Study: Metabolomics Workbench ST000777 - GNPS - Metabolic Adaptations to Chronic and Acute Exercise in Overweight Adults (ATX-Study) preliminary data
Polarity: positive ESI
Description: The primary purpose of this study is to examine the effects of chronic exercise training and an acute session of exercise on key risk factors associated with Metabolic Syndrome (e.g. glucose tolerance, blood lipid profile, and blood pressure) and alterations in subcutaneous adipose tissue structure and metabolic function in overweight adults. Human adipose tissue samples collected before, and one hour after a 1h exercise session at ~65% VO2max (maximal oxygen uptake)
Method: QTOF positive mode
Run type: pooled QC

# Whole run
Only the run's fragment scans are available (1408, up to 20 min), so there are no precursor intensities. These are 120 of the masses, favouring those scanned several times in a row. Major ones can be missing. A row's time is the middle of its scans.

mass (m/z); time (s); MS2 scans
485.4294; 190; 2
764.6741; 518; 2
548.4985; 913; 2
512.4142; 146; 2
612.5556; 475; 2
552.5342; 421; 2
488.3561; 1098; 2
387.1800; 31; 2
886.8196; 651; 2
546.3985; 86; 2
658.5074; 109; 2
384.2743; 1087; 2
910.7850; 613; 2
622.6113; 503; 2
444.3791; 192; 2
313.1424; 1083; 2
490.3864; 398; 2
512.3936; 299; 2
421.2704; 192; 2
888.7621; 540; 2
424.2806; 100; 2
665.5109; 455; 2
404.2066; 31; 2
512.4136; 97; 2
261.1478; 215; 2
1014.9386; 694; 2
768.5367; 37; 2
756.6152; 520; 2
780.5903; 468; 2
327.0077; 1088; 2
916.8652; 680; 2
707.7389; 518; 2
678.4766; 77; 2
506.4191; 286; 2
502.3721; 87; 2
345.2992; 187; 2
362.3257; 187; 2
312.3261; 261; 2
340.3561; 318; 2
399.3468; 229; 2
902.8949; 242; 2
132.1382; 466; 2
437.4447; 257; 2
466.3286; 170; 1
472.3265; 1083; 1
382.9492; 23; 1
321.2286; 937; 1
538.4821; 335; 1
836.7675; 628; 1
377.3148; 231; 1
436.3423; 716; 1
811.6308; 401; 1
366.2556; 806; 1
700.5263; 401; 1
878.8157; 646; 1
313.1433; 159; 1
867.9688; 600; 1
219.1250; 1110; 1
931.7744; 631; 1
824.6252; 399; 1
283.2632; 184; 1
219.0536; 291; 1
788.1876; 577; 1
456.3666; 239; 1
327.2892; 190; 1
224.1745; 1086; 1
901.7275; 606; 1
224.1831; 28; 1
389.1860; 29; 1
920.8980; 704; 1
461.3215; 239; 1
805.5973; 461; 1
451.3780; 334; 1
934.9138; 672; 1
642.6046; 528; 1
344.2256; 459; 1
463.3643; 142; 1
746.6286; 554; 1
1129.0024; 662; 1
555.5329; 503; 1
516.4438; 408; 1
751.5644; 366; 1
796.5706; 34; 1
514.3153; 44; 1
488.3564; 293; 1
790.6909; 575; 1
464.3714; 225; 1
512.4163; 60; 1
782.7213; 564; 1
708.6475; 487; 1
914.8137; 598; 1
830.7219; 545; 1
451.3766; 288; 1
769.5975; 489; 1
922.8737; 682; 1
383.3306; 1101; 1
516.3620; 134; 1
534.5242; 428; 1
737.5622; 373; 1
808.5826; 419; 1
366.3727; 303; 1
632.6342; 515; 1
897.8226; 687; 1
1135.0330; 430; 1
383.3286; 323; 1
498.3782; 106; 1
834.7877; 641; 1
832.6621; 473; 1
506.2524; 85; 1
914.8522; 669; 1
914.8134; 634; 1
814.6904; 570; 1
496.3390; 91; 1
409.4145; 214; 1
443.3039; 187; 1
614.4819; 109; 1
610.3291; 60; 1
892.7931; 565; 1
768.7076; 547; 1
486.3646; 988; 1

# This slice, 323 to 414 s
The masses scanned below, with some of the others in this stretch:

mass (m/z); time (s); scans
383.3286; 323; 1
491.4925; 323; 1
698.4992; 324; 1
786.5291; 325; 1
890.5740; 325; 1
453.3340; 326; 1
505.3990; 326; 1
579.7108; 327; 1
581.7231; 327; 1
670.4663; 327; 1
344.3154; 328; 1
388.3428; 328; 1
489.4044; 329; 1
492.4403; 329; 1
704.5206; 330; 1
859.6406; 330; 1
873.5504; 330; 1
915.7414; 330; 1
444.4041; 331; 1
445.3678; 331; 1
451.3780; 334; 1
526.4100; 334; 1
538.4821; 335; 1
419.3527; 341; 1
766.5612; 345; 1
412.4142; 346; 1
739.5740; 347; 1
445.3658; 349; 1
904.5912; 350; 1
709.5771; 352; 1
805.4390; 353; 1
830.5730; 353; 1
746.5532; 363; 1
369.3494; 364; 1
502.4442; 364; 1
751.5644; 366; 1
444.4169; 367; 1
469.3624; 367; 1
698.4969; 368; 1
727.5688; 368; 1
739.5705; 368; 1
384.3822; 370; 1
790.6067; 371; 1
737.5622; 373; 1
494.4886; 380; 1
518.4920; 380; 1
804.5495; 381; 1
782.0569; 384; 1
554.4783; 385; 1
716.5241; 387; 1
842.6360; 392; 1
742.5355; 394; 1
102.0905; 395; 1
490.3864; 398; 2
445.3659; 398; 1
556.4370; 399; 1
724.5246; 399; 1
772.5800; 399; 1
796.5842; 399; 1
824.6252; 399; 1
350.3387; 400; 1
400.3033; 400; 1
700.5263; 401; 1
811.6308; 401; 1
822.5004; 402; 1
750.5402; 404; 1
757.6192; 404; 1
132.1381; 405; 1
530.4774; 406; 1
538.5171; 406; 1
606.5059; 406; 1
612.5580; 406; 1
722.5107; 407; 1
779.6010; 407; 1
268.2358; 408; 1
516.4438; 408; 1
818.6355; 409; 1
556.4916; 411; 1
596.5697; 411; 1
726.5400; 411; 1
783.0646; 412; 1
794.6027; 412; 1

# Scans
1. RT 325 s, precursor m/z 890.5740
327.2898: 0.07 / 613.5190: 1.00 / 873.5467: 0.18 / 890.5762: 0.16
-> C46H85NO13P+; most likely C46H81O13P as [M+NH4]+. No structure assigned. Class: Glycerophospholipids.
Peak formulas, by exact mass:
  890.5762 precursor
  873.5467 C46H82O13P+ (NH3 lost)
  613.5190 C40H69O4+
  327.2898 C20H39O3+

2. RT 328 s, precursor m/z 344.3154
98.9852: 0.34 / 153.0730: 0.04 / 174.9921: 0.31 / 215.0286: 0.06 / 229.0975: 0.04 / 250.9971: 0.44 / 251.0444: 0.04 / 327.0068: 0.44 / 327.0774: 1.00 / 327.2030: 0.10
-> Best ion formula, uncertain: C20H42NO3+. The call may need more than this one scan. Much of the strong signal is not assigned to this ion.

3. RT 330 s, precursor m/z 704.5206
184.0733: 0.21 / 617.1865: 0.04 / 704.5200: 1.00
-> Probably PC 30:1, C38H74NO8P, as [M+H]+. This ion alone may not settle the call.
Peak formulas, by exact mass:
  704.5200 precursor
  184.0733 C5H15NO4P+

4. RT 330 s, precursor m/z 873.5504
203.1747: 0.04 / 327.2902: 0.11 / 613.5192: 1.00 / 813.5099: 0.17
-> Comes out with scan 1, and the two masses fit one molecule, C46H81O13P, as [M+NH4]+ there and [M+H]+ here. The ion is then C46H82O13P+.
Peak formulas, by exact mass:
  613.5192 C40H69O4+
  327.2902 C20H39O3+

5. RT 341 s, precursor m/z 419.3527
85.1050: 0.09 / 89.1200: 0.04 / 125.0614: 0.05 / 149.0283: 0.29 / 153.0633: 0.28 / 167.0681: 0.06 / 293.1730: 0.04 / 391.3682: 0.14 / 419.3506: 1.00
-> Best ion formula, uncertain: C27H47O3+. A better scan would help confirm this.

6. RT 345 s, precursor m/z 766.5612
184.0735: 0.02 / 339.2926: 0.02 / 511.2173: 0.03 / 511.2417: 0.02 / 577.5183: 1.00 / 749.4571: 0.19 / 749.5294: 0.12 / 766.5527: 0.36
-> PG 34:1, C40H77O10P, [M+NH4]+; phosphatidylglycerol (or its isomer BMP) by its class-specific fragments.
Peak formulas, by exact mass:
  766.5527 precursor
  749.5294 C40H78O10P+ (NH3 lost)
  577.5183 C37H69O4+

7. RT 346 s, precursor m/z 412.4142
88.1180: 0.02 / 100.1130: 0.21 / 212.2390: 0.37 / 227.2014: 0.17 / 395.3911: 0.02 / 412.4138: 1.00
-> C26H54NO2+; most likely C26H53NO2 as [M+H]+. No structure assigned. Class: Fatty Acyls.
Candidates for C26H53NO2 [M+H]+, with the chance of each:
  N-dodecyl-N-(2-hydroxyethyl)dodecanamide, CCCCCCCCCCCCN(CCO)C(=O)CCCCCCCCCCC: 0.18
  CCCCCCCCCCCCNCCOC(=O)CCCCCCCCCCC (in silico): 0.05
  none of these: 0.77
Peak formulas, by exact mass:
  412.4138 precursor
  395.3911 C26H51O2+ (NH3 lost)
  227.2014 C14H27O2+
  212.2390 C14H30N+
  100.1130 C6H14N+

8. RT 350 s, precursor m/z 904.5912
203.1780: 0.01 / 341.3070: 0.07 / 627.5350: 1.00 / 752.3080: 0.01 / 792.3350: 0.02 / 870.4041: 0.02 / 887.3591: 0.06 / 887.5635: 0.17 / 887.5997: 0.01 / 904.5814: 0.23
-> Fragments are those of a phosphatidylinositol. Mass fits PI 38:4, C47H83O13P, as [M+NH4]+.
Peak formulas, by exact mass:
  904.5814 precursor
  887.5635 C47H84O13P+ (NH3 lost)
  627.5350 C41H71O4+
  341.3070 C21H41O3+

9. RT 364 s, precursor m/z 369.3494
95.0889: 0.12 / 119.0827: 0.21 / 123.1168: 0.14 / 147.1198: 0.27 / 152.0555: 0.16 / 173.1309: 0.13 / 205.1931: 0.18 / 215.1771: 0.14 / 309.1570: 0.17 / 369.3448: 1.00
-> Small ions: 123.1168 C9H15+.

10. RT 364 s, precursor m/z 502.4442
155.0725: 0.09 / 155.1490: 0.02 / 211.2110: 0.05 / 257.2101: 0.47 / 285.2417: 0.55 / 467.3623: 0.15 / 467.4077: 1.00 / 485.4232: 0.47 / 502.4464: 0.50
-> DG 12:0_14:0, C29H56O5, [M+NH4]+; diacylglycerol by its class-specific fragments. Branching and the place of the chain on the backbone are not determined.
Peak formulas, by exact mass:
  502.4464 precursor
  485.4232 C29H57O5+ (NH3 lost)
  467.4077 C29H55O4+ (H2O + NH3 lost)
  285.2417 C17H33O3+
  257.2101 C15H29O3+

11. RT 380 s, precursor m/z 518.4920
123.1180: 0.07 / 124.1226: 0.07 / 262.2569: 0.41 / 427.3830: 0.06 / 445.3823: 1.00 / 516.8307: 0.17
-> Best ion formula, uncertain: C34H64NO2+. This ion alone may not settle the call.

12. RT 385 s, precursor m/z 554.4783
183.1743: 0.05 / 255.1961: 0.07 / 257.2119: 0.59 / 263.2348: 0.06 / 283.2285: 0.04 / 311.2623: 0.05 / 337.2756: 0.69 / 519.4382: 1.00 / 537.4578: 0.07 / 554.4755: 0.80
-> The fragments point to diacylglycerol: DG 12:0_18:2, C33H60O5, [M+NH4]+. Double-bond positions are not determined.
Peak formulas, by exact mass:
  554.4755 precursor
  519.4382 C33H59O4+ (H2O + NH3 lost)
  337.2756 C21H37O3+
  257.2119 C15H29O3+
  255.1961 C15H27O3+
  183.1743 C12H23O+

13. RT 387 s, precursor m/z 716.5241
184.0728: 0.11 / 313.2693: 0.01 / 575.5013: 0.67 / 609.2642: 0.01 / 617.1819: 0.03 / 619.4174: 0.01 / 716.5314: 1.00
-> Formula only (level 4): ion C39H75NO8P+; adduct uncertain.
Peak formulas, by exact mass:
  716.5314 precursor
  575.5013 C37H67O4+
  184.0728 C5H15NO4P+

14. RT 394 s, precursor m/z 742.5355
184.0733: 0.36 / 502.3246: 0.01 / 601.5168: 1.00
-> Ion formula C41H77NO8P+; adduct and structure open. Class: Glycerophospholipids.
Peak formulas, by exact mass:
  601.5168 C39H69O4+
  184.0733 C5H15NO4P+

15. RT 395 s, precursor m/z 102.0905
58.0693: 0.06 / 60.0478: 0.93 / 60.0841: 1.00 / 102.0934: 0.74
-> Best ion formula, uncertain: C5H12NO+.

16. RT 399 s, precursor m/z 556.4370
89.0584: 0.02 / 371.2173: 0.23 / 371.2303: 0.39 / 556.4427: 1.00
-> C28H62NO9+; most likely C28H58O9 as [M+NH4]+. No structure assigned. A better scan would help confirm this.
Candidates for C28H58O9 [M+NH4]+, with the chance of each:
  Octaethylene glycol monododecyl ether, CCCCCCCCCCCCOCCOCCOCCOCCOCCOCCOCCOCCO: 0.40
  CCCCCCCCCCC(C)OCCOCCOCCOCCOCCOCCOCCOCCO (in silico): 0.03
  none of these: 0.57
Peak formulas, by exact mass:
  556.4427 precursor
  371.2303 C16H35O9+

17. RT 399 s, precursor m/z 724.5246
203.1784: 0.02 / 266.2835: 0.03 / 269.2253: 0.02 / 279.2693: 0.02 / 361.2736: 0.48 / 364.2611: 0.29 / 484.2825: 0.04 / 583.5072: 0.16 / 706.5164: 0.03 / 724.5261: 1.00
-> A weak lead: PE O-36:5, C41H74NO7P, [M+H]+.
Peak formulas, by exact mass:
  724.5261 precursor
  706.5164 C41H73NO6P+ (H2O lost)
  583.5072 C39H67O3+
  484.2825 C25H43NO6P+
  364.2611 C18H39NO4P+
  361.2736 C23H37O3+
  279.2693 C19H35O+
  266.2835 C18H36N+
  203.1784 C15H23+

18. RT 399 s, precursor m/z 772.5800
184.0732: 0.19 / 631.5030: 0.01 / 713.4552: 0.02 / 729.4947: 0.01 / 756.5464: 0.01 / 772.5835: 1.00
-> Best ion formula, uncertain: C43H83NO8P+. Class: Glycerophospholipids.
Peak formulas, by exact mass:
  772.5835 precursor
  184.0732 C5H15NO4P+

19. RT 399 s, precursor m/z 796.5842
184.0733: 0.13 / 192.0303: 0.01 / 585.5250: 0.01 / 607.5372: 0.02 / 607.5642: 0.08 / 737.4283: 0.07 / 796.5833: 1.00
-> Best ion formula, uncertain: C45H83NO8P+.
Peak formulas, by exact mass:
  796.5833 precursor
  607.5642 C39H75O4+
  585.5250 C39H69O3+
  192.0303 C9H6NO4+
  184.0733 C5H15NO4P+

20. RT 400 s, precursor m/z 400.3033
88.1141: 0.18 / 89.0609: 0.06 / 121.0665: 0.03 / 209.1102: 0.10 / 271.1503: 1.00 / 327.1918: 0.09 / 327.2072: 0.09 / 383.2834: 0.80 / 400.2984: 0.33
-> Best ion formula, uncertain: C22H42NO5+. A better scan would help confirm this. Much of the strong signal is not assigned to this ion.

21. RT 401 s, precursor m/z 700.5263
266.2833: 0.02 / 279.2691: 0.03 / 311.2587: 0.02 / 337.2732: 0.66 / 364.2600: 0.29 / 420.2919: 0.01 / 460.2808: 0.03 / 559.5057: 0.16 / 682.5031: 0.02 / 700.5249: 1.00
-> A weak lead: PE O-34:3, C39H74NO7P, [M+H]+.
Peak formulas, by exact mass:
  700.5249 precursor
  559.5057 C37H67O3+
  460.2808 C23H43NO6P+
  364.2600 C18H39NO4P+
  337.2732 C21H37O3+
  279.2691 C19H35O+

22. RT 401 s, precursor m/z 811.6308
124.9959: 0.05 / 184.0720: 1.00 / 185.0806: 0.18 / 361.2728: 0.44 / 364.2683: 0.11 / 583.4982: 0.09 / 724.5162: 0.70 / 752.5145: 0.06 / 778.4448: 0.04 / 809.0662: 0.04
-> Best ion formula, uncertain: C46H88N2O7P+.
Peak formulas, by exact mass:
  185.0806 C9H13O4+

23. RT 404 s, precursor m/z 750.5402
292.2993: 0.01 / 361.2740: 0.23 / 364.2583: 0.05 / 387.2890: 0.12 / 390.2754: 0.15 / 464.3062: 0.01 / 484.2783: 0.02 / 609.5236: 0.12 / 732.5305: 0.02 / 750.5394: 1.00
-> C43H77NO7P+; most likely C43H76NO7P as [M+H]+. No structure assigned. Class: Glycerophospholipids.
Peak formulas, by exact mass:
  750.5394 precursor
  732.5305 C43H75NO6P+ (H2O lost)
  390.2754 C20H41NO4P+
  387.2890 C25H39O3+
  361.2740 C23H37O3+
  292.2993 C20H38N+

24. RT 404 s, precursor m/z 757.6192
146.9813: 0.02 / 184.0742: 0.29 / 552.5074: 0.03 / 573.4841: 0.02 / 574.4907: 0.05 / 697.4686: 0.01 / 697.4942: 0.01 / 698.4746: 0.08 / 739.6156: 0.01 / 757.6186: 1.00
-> [M+H]+ of SM 38:2;O2, C43H85N2O6P.
Peak formulas, by exact mass:
  757.6186 precursor
  184.0742 C5H15NO4P+

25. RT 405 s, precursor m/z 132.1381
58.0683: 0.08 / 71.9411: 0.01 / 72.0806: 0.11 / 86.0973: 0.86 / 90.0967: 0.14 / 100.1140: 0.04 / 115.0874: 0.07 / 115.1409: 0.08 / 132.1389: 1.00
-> C7H18NO+; most likely C7H17NO as [M+H]+. No structure assigned. Class: Organonitrogen compounds.
Peak formulas, by exact mass:
  132.1389 precursor
  86.0973 C5H12N+ (C2H6O lost)
  72.0806 C4H10N+ (C3H8O lost)

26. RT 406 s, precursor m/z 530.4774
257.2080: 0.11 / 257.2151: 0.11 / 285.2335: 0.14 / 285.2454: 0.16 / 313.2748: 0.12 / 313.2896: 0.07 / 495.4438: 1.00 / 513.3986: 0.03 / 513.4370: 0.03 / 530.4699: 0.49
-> Best ion formula, uncertain: C31H64NO5+.
Peak formulas, by exact mass:
  495.4438 C31H59O4+ (H2O + NH3 lost)
  313.2748 C19H37O3+
  285.2454 C20H31N+•
  257.2151 C18H27N+•

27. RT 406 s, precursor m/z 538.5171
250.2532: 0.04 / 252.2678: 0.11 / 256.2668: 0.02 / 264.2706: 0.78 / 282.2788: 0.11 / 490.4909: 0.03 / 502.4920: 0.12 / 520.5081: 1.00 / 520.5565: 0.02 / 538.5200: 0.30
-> The fragments point to ceramide: Cer 18:1;O2/16:0, C34H67NO3, [M+H]+. Double-bond positions are not determined.
Peak formulas, by exact mass:
  538.5200 precursor
  520.5081 C34H66NO2+ (H2O lost)
  282.2788 C18H36NO+
  264.2706 C18H34N+
  252.2678 C17H34N+

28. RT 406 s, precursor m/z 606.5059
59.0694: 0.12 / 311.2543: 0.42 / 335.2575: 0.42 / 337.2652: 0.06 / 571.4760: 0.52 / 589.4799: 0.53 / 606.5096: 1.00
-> C37H68NO5+; most likely C37H64O5 as [M+NH4]+. No structure assigned. Class: Glycerolipids.
Peak formulas, by exact mass:
  606.5096 precursor
  589.4799 C37H65O5+ (NH3 lost)
  571.4760 C37H63O4+ (H2O + NH3 lost)
  335.2575 C21H35O3+

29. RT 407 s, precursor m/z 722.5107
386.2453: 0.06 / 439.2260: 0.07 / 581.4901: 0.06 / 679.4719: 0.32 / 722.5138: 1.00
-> Probably PE O-36:6, C41H72NO7P, as [M+H]+.
Peak formulas, by exact mass:
  722.5138 precursor
  679.4719 C39H68O7P+ (C2H5N lost)
  439.2260 C23H36O6P+
  386.2453 C20H37NO4P+

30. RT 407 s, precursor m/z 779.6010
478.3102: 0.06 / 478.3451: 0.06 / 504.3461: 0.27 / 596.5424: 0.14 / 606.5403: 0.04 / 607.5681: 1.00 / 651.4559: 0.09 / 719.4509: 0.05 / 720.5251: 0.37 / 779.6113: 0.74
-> Elutes with scan 24, and the two masses fit one molecule, C43H85N2O6P, as [M+H]+ there and [M+Na]+ here. Probably SM 38:2;O2, C43H85N2O6P, as [M+Na]+. This ion alone may not settle the call.
Peak formulas, by exact mass:
  779.6113 precursor
  478.3451 C26H50NNaO3P+

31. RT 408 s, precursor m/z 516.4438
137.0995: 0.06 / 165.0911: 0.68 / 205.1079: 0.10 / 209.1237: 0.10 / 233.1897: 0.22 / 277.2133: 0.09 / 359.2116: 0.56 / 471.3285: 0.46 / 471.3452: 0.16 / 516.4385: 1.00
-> Unknown.

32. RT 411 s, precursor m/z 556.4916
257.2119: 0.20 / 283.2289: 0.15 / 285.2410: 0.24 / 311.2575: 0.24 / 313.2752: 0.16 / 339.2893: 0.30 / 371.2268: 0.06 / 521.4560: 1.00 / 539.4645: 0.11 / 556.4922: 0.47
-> Lipid: DG 30:1 (C33H62O5, [M+NH4]+).
Peak formulas, by exact mass:
  556.4922 precursor
  539.4645 C33H63O5+ (NH3 lost)
  521.4560 C33H61O4+ (H2O + NH3 lost)
  339.2893 C21H39O3+
  313.2752 C19H37O3+
  311.2575 C19H35O3+
  285.2410 C17H33O3+
  283.2289 C17H31O3+
  257.2119 C15H29O3+

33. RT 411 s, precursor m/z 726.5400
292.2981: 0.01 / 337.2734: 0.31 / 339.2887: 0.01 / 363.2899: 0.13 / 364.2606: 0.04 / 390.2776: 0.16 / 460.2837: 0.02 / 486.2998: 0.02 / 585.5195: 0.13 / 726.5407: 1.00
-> [M+H]+ of PE O-36:4, C41H76NO7P.
Peak formulas, by exact mass:
  726.5407 precursor
  486.2998 C25H45NO6P+
  460.2837 C23H43NO6P+
  364.2606 C18H39NO4P+
  363.2899 C23H39O3+
  339.2887 C21H39O3+
  337.2734 C21H37O3+

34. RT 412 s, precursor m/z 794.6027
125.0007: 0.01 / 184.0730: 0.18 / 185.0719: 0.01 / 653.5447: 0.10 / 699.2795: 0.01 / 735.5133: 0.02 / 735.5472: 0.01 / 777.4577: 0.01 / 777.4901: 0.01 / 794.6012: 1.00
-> Lipid: PC O-38:5 (C46H84NO7P, [M+H]+). Sum composition; the individual chains are not resolved.
Peak formulas, by exact mass:
  794.6012 precursor
  184.0730 C5H15NO4P+

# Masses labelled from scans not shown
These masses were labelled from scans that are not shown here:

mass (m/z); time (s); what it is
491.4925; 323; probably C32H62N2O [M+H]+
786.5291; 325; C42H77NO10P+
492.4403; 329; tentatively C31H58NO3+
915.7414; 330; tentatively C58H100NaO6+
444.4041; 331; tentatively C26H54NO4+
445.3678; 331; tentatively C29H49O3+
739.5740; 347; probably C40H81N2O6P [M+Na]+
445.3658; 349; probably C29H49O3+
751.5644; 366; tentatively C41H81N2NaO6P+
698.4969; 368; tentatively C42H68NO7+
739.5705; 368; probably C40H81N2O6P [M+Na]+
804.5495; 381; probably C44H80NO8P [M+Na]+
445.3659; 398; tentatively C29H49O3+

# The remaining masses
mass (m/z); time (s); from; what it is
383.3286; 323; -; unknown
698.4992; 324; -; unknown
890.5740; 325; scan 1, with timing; probably [M+NH4]+ of the molecule that gives 873.5504 (C46H81O13P)
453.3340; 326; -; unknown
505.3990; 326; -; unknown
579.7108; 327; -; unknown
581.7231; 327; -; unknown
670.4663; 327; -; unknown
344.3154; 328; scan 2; tentatively C20H42NO3+ (the spectrum may be mixed)
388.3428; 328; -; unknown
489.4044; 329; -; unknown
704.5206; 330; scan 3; likely PC 30:1, C38H74NO8P [M+H]+
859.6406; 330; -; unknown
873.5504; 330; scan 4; probably C46H81O13P [M+H]+
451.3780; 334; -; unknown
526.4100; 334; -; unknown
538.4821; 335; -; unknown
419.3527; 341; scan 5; tentatively C27H47O3+
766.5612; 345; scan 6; PG 34:1 or its isomer BMP, C40H77O10P [M+NH4]+
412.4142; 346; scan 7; probably C26H53NO2 [M+H]+
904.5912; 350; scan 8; PI 38:4, C47H83O13P [M+NH4]+
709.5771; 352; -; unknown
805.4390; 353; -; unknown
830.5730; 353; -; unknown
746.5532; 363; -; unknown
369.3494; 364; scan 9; unknown
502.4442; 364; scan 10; DG 12:0_14:0, C29H56O5 [M+NH4]+
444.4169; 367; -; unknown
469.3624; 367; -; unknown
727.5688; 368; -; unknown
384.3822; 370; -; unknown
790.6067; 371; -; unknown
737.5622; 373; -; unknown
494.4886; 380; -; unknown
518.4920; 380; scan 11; tentatively C34H64NO2+
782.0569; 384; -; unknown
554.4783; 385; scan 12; DG 12:0_18:2, C33H60O5 [M+NH4]+
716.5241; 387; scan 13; C39H75NO8P+
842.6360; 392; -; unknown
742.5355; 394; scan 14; C41H77NO8P+
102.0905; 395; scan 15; tentatively C5H12NO+
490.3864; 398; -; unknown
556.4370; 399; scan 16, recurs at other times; probably C28H58O9 [M+NH4]+ (perhaps background, or a peak's tail)
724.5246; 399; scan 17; tentatively PE O-36:5, C41H74NO7P [M+H]+
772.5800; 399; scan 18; tentatively C43H83NO8P+
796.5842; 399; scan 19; tentatively C45H83NO8P+
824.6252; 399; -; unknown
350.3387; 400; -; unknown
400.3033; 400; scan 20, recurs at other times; tentatively C22H42NO5+ (the spectrum may be mixed) (perhaps background, or a peak's tail)
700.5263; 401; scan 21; tentatively PE O-34:3, C39H74NO7P [M+H]+
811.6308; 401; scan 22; tentatively C46H88N2O7P+
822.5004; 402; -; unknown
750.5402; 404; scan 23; probably C43H76NO7P [M+H]+
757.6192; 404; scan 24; SM 38:2;O2, C43H85N2O6P [M+H]+
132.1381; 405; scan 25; probably C7H17NO [M+H]+
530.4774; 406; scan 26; tentatively C31H64NO5+
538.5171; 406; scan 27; Cer 18:1;O2/16:0, C34H67NO3 [M+H]+
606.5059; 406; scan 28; probably C37H64O5 [M+NH4]+
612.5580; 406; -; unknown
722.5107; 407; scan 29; likely PE O-36:6, C41H72NO7P [M+H]+
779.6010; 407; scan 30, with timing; probably [M+Na]+ of the molecule that gives 757.6192 (SM 38:2;O2)
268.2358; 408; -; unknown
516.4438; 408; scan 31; unknown
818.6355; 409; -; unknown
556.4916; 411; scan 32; DG 30:1, C33H62O5 [M+NH4]+
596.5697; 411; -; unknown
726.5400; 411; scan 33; PE O-36:4, C41H76NO7P [M+H]+
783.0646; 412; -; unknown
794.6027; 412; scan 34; PC O-38:5, C46H84NO7P [M+H]+

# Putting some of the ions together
- At 330 s, 2 masses probably come from one molecule, C46H81O13P: 873.5504 [M+H]+ and 890.5740 [M+NH4]+.
- At 404 s, 2 masses probably come from one molecule, SM 38:2;O2 (C43H85N2O6P): 757.6192 [M+H]+ and 779.6010 [M+Na]+.